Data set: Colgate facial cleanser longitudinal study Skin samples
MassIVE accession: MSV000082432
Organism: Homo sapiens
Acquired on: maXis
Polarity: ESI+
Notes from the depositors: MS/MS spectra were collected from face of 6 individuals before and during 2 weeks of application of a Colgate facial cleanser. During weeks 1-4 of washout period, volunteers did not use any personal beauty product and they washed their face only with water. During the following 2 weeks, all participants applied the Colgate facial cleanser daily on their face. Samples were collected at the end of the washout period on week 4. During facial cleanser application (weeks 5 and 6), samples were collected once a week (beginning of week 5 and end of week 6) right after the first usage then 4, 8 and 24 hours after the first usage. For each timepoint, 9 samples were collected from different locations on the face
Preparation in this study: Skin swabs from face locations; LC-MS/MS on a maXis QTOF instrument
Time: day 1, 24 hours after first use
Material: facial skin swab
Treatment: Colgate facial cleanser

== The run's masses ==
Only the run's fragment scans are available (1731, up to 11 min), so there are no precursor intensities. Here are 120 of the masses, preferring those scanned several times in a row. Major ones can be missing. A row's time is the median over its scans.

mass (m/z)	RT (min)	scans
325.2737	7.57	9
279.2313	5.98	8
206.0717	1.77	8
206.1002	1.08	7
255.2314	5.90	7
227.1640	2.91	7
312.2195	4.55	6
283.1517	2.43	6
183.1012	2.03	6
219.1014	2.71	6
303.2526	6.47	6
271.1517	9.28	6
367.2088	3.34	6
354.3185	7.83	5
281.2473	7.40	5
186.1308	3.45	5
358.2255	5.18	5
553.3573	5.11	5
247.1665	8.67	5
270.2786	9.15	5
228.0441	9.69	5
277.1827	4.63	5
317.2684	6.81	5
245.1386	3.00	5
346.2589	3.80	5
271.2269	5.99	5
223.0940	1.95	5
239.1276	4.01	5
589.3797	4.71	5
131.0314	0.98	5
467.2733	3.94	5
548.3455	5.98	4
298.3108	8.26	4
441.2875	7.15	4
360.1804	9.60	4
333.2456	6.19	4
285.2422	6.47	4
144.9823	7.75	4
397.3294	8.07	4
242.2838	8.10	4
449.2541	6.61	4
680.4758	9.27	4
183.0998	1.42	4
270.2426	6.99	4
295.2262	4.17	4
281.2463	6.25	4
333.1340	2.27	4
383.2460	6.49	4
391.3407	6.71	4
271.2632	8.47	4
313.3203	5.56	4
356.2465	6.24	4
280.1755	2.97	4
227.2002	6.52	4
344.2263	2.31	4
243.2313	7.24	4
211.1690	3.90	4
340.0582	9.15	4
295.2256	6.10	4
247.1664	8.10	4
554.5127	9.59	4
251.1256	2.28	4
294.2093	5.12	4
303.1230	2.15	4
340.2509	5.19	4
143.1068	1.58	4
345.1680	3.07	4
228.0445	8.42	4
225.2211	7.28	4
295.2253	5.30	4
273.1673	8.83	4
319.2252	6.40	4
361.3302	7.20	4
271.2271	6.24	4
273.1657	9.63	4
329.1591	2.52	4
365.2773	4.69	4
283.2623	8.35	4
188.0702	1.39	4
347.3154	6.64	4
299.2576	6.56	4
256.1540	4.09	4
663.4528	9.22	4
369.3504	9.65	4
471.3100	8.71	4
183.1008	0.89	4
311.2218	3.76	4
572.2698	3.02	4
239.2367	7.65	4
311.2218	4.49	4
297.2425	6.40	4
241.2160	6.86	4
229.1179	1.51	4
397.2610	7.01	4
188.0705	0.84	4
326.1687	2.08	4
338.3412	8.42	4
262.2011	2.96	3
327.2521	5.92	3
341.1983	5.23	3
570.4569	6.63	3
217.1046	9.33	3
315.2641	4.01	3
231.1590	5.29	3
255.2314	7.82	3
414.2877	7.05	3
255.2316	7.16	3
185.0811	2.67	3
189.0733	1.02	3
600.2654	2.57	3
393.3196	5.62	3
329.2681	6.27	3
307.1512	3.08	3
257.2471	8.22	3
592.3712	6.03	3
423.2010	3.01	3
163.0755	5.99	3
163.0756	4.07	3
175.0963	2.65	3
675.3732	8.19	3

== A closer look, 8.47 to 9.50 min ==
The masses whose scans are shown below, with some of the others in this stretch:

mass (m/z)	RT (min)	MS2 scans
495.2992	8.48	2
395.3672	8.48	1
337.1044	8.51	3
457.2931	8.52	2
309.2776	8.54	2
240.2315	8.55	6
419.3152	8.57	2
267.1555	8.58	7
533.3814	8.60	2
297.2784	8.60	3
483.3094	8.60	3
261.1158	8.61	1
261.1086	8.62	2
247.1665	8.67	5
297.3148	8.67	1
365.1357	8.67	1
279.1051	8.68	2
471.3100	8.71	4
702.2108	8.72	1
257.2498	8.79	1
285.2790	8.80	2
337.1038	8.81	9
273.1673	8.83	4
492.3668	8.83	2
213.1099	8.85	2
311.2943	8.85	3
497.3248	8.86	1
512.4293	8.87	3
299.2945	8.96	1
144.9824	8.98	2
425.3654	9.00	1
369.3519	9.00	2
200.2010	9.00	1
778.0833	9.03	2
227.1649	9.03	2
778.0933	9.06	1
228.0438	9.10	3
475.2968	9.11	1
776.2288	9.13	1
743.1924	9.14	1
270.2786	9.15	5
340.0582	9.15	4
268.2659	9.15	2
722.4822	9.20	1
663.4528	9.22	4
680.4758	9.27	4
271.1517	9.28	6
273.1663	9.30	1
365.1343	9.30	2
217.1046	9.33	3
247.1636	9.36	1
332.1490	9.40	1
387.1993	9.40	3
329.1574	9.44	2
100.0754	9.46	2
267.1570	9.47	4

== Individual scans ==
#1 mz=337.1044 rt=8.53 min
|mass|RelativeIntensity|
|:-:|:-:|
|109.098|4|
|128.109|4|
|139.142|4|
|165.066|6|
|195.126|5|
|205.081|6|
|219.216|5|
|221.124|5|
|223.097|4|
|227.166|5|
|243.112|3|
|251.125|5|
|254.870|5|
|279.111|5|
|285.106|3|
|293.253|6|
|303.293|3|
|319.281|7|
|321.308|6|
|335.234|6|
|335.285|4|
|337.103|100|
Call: Best ion formula, uncertain: C18H18NaO5+. This scan alone may not settle the call.

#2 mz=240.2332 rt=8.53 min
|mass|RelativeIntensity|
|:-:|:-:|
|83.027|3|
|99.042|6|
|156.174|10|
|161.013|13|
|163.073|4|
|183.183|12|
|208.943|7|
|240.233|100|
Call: Best ion formula, uncertain: C15H30NO+. This scan alone may not settle the call.

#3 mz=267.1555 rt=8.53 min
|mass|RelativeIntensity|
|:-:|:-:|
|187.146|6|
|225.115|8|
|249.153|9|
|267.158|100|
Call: Composition C13H24NaO4+; not identified further. This scan alone may not settle the call.

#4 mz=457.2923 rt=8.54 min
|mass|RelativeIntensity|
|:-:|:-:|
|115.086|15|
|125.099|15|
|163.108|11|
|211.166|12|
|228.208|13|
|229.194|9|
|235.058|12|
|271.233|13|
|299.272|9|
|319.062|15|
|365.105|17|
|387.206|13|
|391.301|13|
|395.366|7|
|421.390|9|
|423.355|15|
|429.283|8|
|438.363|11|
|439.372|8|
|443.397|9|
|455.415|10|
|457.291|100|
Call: Best ion formula, uncertain: C26H42NaO5+. This ion alone may not settle the call.

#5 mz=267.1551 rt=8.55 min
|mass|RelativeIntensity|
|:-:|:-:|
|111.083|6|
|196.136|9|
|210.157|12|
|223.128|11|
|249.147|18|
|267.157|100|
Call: Best ion formula, uncertain: C13H24NaO4+. This scan alone may not settle the call.
Peak assignments:
  m/z 249.147 C13H22NaO3+ (H2O lost)
  m/z 267.157 C13H24NaO4+ precursor
Chance of each structure for C13H24O4 [M+Na]+:
  [(4R)-2,2-dimethyl-1,3-dioxolan-4-yl]methyl heptanoate, CCCCCCC(=O)OCC1COC(C)(C)O1 8%
  CC(C)C(O)C1(C)CCC(C(=O)O)C(C)(C)O1 4%
  not listed 88%

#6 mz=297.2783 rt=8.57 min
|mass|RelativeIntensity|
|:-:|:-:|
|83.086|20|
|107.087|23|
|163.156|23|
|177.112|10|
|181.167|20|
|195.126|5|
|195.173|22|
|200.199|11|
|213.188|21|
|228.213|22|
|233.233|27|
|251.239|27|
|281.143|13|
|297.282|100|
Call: Fragments with one fitting formula: 83.086 C6H11+. No confident formula. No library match.

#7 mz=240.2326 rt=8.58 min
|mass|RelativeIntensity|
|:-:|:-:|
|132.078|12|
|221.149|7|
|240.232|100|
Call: Best ion formula, uncertain: C15H30NO+. This scan alone may not settle the call.

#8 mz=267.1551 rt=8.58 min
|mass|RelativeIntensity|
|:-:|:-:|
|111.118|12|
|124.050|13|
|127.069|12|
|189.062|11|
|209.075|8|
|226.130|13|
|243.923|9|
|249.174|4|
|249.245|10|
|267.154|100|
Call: Best ion formula, uncertain: C13H24NaO4+. This scan alone may not settle the call.

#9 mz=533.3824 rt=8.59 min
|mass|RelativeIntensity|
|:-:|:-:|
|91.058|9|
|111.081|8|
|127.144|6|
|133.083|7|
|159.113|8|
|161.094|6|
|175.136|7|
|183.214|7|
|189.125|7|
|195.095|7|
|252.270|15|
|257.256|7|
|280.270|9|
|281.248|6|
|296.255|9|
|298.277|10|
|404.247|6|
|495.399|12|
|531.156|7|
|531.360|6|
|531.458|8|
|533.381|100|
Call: No confident formula. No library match.

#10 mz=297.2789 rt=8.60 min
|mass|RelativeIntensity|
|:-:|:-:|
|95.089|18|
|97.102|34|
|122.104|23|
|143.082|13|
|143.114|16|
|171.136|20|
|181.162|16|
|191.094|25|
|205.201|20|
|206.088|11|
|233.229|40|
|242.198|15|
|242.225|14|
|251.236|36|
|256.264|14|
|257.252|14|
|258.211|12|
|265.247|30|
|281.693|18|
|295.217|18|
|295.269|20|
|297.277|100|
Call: Best ion formula, uncertain: C19H37O2+.

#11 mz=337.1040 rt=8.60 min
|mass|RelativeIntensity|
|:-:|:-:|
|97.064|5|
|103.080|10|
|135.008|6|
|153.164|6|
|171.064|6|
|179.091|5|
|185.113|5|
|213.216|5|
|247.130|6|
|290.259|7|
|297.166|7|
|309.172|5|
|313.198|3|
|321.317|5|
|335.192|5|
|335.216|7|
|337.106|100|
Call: Best ion formula, uncertain: C18H18NaO5+. This scan alone may not settle the call.

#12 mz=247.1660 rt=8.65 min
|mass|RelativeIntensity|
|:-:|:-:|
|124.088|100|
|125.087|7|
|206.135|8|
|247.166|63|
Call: Best ion formula, uncertain: C12H19N6+.
Peak assignments:
  m/z 124.088 C6H10N3+
  m/z 247.166 C12H19N6+ precursor

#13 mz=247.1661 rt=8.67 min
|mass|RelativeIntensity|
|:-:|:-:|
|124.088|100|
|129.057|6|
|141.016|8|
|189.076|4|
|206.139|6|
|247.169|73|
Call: The ion at 124.088 would be the monomer if this is a proton-bound dimer. No confident formula. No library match.

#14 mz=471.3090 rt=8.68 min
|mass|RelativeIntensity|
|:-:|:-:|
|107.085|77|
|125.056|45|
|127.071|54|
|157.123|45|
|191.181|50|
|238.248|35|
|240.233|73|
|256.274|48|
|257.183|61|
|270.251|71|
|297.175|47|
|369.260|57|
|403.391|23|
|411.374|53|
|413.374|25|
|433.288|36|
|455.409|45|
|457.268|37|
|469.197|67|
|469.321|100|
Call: Fragments with one fitting formula: 157.123 C9H17O2+, 107.085 C8H11+. No confident formula. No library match.

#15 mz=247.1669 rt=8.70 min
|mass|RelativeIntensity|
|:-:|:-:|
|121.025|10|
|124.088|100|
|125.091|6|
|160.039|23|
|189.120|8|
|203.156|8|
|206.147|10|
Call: Composition C12H19N6+; not identified further. This scan alone may not settle the call.
Peak assignments:
  m/z 124.088 C6H10N3+

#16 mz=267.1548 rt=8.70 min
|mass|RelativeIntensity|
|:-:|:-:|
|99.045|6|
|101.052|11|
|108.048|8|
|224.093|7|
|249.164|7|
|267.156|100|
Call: Best ion formula, uncertain: C13H24NaO4+. This scan alone may not settle the call.

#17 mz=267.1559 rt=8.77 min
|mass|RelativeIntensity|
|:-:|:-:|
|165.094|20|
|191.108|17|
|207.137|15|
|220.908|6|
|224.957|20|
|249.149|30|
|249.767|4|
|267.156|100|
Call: Best ion formula, uncertain: C13H24NaO4+. This scan alone may not settle the call.

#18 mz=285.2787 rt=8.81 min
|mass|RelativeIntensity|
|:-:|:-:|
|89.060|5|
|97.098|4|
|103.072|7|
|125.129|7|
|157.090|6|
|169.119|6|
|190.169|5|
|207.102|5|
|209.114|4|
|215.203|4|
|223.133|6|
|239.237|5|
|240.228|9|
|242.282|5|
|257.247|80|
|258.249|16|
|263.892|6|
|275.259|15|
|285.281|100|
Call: ethyl hexadecanoate, CCCCCCCCCCCCCCCC(=O)OCC or a close isomer (C18H36O2, [M+H]+). Likely class: Fatty Acyls. This scan alone may not settle the call.
Peak assignments:
  m/z 239.237 C16H31O+ (C2H6O lost)
  m/z 257.247 C16H33O2+ (C2H4 lost)
  m/z 285.281 C18H37O2+ precursor
Chance of each structure for C18H36O2 [M+H]+:
  ethyl hexadecanoate, CCCCCCCCCCCCCCCC(=O)OCC 42%
  heptyl undecanoate, CCCCCCCCCCC(=O)OCCCCCCC 4%
  not listed 54%

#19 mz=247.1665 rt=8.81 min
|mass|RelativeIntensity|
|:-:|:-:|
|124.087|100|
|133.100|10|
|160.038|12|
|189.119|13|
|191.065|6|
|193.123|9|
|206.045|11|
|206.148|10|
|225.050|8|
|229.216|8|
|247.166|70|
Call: Best ion formula, uncertain: C11H23N2O4+. This scan alone may not settle the call.

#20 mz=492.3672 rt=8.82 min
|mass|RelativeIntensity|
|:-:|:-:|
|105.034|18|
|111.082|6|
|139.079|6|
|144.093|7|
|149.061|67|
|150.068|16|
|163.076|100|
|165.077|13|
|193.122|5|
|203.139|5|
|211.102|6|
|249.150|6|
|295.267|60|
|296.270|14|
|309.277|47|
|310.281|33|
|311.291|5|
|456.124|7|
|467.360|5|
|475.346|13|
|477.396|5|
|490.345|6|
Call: C29H50NO5+; most likely C29H46O5 as [M+NH4]+. No structure assigned. Likely class: Benzene and substituted derivatives.
Peak assignments:
  m/z 105.034 C7H5O+
  m/z 149.061 C9H9O2+
  m/z 163.076 C10H11O2+
  m/z 193.122 C12H17O2+
  m/z 249.150 C15H21O3+
  m/z 309.277 C20H37O2+
Chance of each structure for C29H46O5 [M+NH4]+:
  2-[2-[(Z)-octadec-9-enoyl]oxyethoxy]ethyl benzoate, CCCCCCCCC=CCCCCCCCC(=O)OCCOCCOC(=O)c1ccccc1 51%
  2-[1-[(Z)-octadec-9-enoyl]oxyethoxy]ethyl benzoate, CCCCCCCCC=CCCCCCCCC(=O)OC(C)OCCOC(=O)c1ccccc1 3%
  not listed 46%

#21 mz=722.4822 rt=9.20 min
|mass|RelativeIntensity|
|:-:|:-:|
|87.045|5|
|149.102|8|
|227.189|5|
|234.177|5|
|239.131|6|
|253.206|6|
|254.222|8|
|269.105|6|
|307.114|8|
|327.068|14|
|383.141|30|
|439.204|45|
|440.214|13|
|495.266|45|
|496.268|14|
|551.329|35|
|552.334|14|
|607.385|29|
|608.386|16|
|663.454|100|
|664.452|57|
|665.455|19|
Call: Best ion formula, uncertain: C44H69NO5P+.
Peak assignments:
  m/z 87.045 C4H7O2+
  m/z 307.114 C23H15O+
  m/z 439.204 C26H32O4P+
  m/z 495.266 C30H40O4P+
  m/z 551.329 C34H48O4P+
  m/z 608.386 C37H55NO4P+
  m/z 663.454 C42H64O4P+ (C2H5NO lost)
  m/z 664.452 C41H63NO4P+ (C3H6O lost)

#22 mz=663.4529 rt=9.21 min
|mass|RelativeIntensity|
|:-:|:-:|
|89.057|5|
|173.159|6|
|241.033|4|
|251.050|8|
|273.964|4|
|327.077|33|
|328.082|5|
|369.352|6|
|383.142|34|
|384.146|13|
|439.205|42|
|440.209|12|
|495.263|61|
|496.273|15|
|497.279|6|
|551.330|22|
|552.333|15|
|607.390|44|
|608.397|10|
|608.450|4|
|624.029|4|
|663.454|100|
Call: Tentative: Tris(2,4-di-tert-butylphenyl)phosphate (C42H63O4P, [M+H]+), CC(C)(C)c1ccc(OP(=O)(Oc2ccc(C(C)(C)C)cc2C(C)(C)C)Oc2ccc(C(C)(C)C)cc2C(C)(C)C)c(C(C)(C)C)c1, or a close isomer. (Organic acids and derivatives / Organic phosphoric acids and derivatives).
Peak assignments:
  m/z 327.077 C18H16O4P+
  m/z 383.142 C22H24O4P+
  m/z 439.205 C26H32O4P+
  m/z 495.263 C30H40O4P+
  m/z 551.330 C34H48O4P+
  m/z 607.390 C38H56O4P+ (C4H8 lost)
  m/z 663.454 C42H64O4P+ precursor

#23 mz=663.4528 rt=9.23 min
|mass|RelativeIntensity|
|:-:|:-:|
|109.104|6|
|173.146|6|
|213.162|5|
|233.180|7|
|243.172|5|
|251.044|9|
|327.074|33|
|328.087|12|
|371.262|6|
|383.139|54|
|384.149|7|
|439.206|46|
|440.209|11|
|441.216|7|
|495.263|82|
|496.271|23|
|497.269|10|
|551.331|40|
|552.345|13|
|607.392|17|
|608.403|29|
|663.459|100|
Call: Level 3: C42H63O4P | [M+H]+ | Tris(2,4-di-tert-butylphenyl)phosphate or isomer | CC(C)(C)c1ccc(OP(=O)(Oc2ccc(C(C)(C)C)cc2C(C)(C)C)Oc2ccc(C(C)(C)C)cc2C(C)(C)C)c(C(C)(C)C)c1. (Organic acids and derivatives / Organic phosphoric acids and derivatives).
Peak assignments:
  m/z 383.139 C22H24O4P+
  m/z 439.206 C26H32O4P+
  m/z 441.216 C26H34O4P+
  m/z 495.263 C30H40O4P+
  m/z 551.331 C34H48O4P+
  m/z 607.392 C38H56O4P+ (C4H8 lost)
  m/z 663.459 C42H64O4P+ precursor

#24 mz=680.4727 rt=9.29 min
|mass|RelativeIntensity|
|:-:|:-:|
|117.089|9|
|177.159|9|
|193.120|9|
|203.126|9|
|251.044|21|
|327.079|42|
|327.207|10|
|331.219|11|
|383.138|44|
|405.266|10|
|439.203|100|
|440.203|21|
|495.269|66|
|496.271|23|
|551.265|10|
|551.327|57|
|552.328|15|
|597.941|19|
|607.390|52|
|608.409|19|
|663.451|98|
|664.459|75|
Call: Elutes with scan 22, and the two masses fit one molecule, C42H63O4P, as [M+H]+ there and [M+NH4]+ here. [M+NH4]+ of C42H63O4P, probably Tris(2,4-di-tert-butylphenyl)phosphate, CC(C)(C)c1ccc(OP(=O)(Oc2ccc(C(C)(C)C)cc2C(C)(C)C)Oc2ccc(C(C)(C)C)cc2C(C)(C)C)c(C(C)(C)C)c1. Likely class: Organic phosphoric acids and derivatives.
Peak assignments:
  m/z 327.207 C18H32O3P+
  m/z 383.138 C22H24O4P+
  m/z 439.203 C26H32O4P+
  m/z 551.327 C34H48O4P+
  m/z 607.390 C38H56O4P+ (C4H11N lost)
  m/z 663.451 C42H64O4P+ (NH3 lost)
Chance of each structure for C42H63O4P [M+NH4]+:
  Tris(2,4-di-tert-butylphenyl)phosphate, CC(C)(C)c1ccc(OP(=O)(Oc2ccc(C(C)(C)C)cc2C(C)(C)C)Oc2ccc(C(C)(C)C)cc2C(C)(C)C)c(C(C)(C)C)c1 78%
  not listed 22%

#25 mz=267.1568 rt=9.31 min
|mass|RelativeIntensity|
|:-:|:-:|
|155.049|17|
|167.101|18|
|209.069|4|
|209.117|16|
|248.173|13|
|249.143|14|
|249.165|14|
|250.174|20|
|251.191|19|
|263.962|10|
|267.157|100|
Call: Best ion formula, uncertain: C15H23O4+. This scan alone may not settle the call.

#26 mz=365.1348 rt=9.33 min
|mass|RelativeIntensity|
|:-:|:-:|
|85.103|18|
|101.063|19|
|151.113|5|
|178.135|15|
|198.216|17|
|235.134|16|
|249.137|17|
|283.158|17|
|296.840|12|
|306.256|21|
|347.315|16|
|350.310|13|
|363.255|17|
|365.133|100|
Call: Best ion formula, uncertain: C20H22NaO5+. This ion alone may not settle the call. Much of the strong signal is not assigned to this ion.

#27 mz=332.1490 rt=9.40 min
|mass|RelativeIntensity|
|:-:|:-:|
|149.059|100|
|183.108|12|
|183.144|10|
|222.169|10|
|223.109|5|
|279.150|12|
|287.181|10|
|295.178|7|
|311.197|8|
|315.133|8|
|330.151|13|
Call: Best ion formula, uncertain: C18H22NO5+.
Peak assignments:
  m/z 149.059 C9H9O2+

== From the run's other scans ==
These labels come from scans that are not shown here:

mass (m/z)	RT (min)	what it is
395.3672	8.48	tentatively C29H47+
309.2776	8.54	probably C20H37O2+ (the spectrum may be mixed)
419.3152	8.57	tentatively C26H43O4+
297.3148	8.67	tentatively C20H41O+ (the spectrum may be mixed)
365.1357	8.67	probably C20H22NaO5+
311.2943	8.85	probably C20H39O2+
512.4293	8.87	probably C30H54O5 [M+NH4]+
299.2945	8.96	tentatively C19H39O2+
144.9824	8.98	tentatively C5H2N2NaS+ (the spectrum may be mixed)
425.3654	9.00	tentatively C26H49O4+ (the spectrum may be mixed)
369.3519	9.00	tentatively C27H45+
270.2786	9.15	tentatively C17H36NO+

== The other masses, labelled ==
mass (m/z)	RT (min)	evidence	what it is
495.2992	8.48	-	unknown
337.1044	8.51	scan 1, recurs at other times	tentatively C18H18NaO5+ (perhaps background, or a peak's tail)
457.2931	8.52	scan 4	tentatively C26H42NaO5+
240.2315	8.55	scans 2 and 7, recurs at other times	tentatively C15H30NO+ (perhaps background, or a peak's tail)
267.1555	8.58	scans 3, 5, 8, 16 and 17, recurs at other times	probably C13H24NaO4+ (perhaps background, or a peak's tail)
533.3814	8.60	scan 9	unknown
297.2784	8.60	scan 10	tentatively C19H37O2+
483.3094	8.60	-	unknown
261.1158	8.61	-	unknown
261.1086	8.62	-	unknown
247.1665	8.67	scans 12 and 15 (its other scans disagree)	tentatively C12H19N6+
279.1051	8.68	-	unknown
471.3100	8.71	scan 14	unknown
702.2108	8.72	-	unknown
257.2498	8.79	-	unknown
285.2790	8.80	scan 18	likely ethyl hexadecanoate or an isomer, C18H36O2 [M+H]+
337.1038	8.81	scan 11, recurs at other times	tentatively C18H18NaO5+ (perhaps background, or a peak's tail)
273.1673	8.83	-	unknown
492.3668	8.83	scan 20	probably C29H46O5 [M+NH4]+
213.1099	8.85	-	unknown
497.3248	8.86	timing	probably [M+Na]+ of the molecule that gives 492.3668 (C29H46O5)
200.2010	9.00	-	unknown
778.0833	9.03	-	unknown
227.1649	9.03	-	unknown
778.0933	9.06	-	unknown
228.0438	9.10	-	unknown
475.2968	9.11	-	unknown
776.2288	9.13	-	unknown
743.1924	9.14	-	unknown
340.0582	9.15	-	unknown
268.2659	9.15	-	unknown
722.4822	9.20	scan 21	tentatively C44H69NO5P+
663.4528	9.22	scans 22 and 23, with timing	probably [M+H]+ of the molecule that gives 680.4758 (likely Tris(2,4-di-tert-butylphenyl)phosphate), usually a lab contaminant
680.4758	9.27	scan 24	likely Tris(2,4-di-tert-butylphenyl)phosphate, C42H63O4P [M+NH4]+, usually a lab contaminant
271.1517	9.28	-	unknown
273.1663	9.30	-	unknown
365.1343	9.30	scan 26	tentatively C20H22NaO5+ (the spectrum may be mixed)
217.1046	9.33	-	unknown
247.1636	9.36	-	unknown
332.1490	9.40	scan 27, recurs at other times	tentatively C18H22NO5+ (perhaps background, or a peak's tail)
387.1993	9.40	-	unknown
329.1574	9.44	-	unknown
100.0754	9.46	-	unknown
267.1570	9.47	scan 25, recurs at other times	tentatively C15H23O4+ (perhaps background, or a peak's tail)

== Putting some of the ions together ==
- At 8.83 min, 2 masses probably come from one molecule, C29H46O5: 492.3668 [M+NH4]+ and 497.3248 [M+Na]+.
- At 9.27 min, 2 masses probably come from one molecule, likely Tris(2,4-di-tert-butylphenyl)phosphate (C42H63O4P), usually a lab contaminant: 680.4758 [M+NH4]+ and 663.4528 [M+H]+.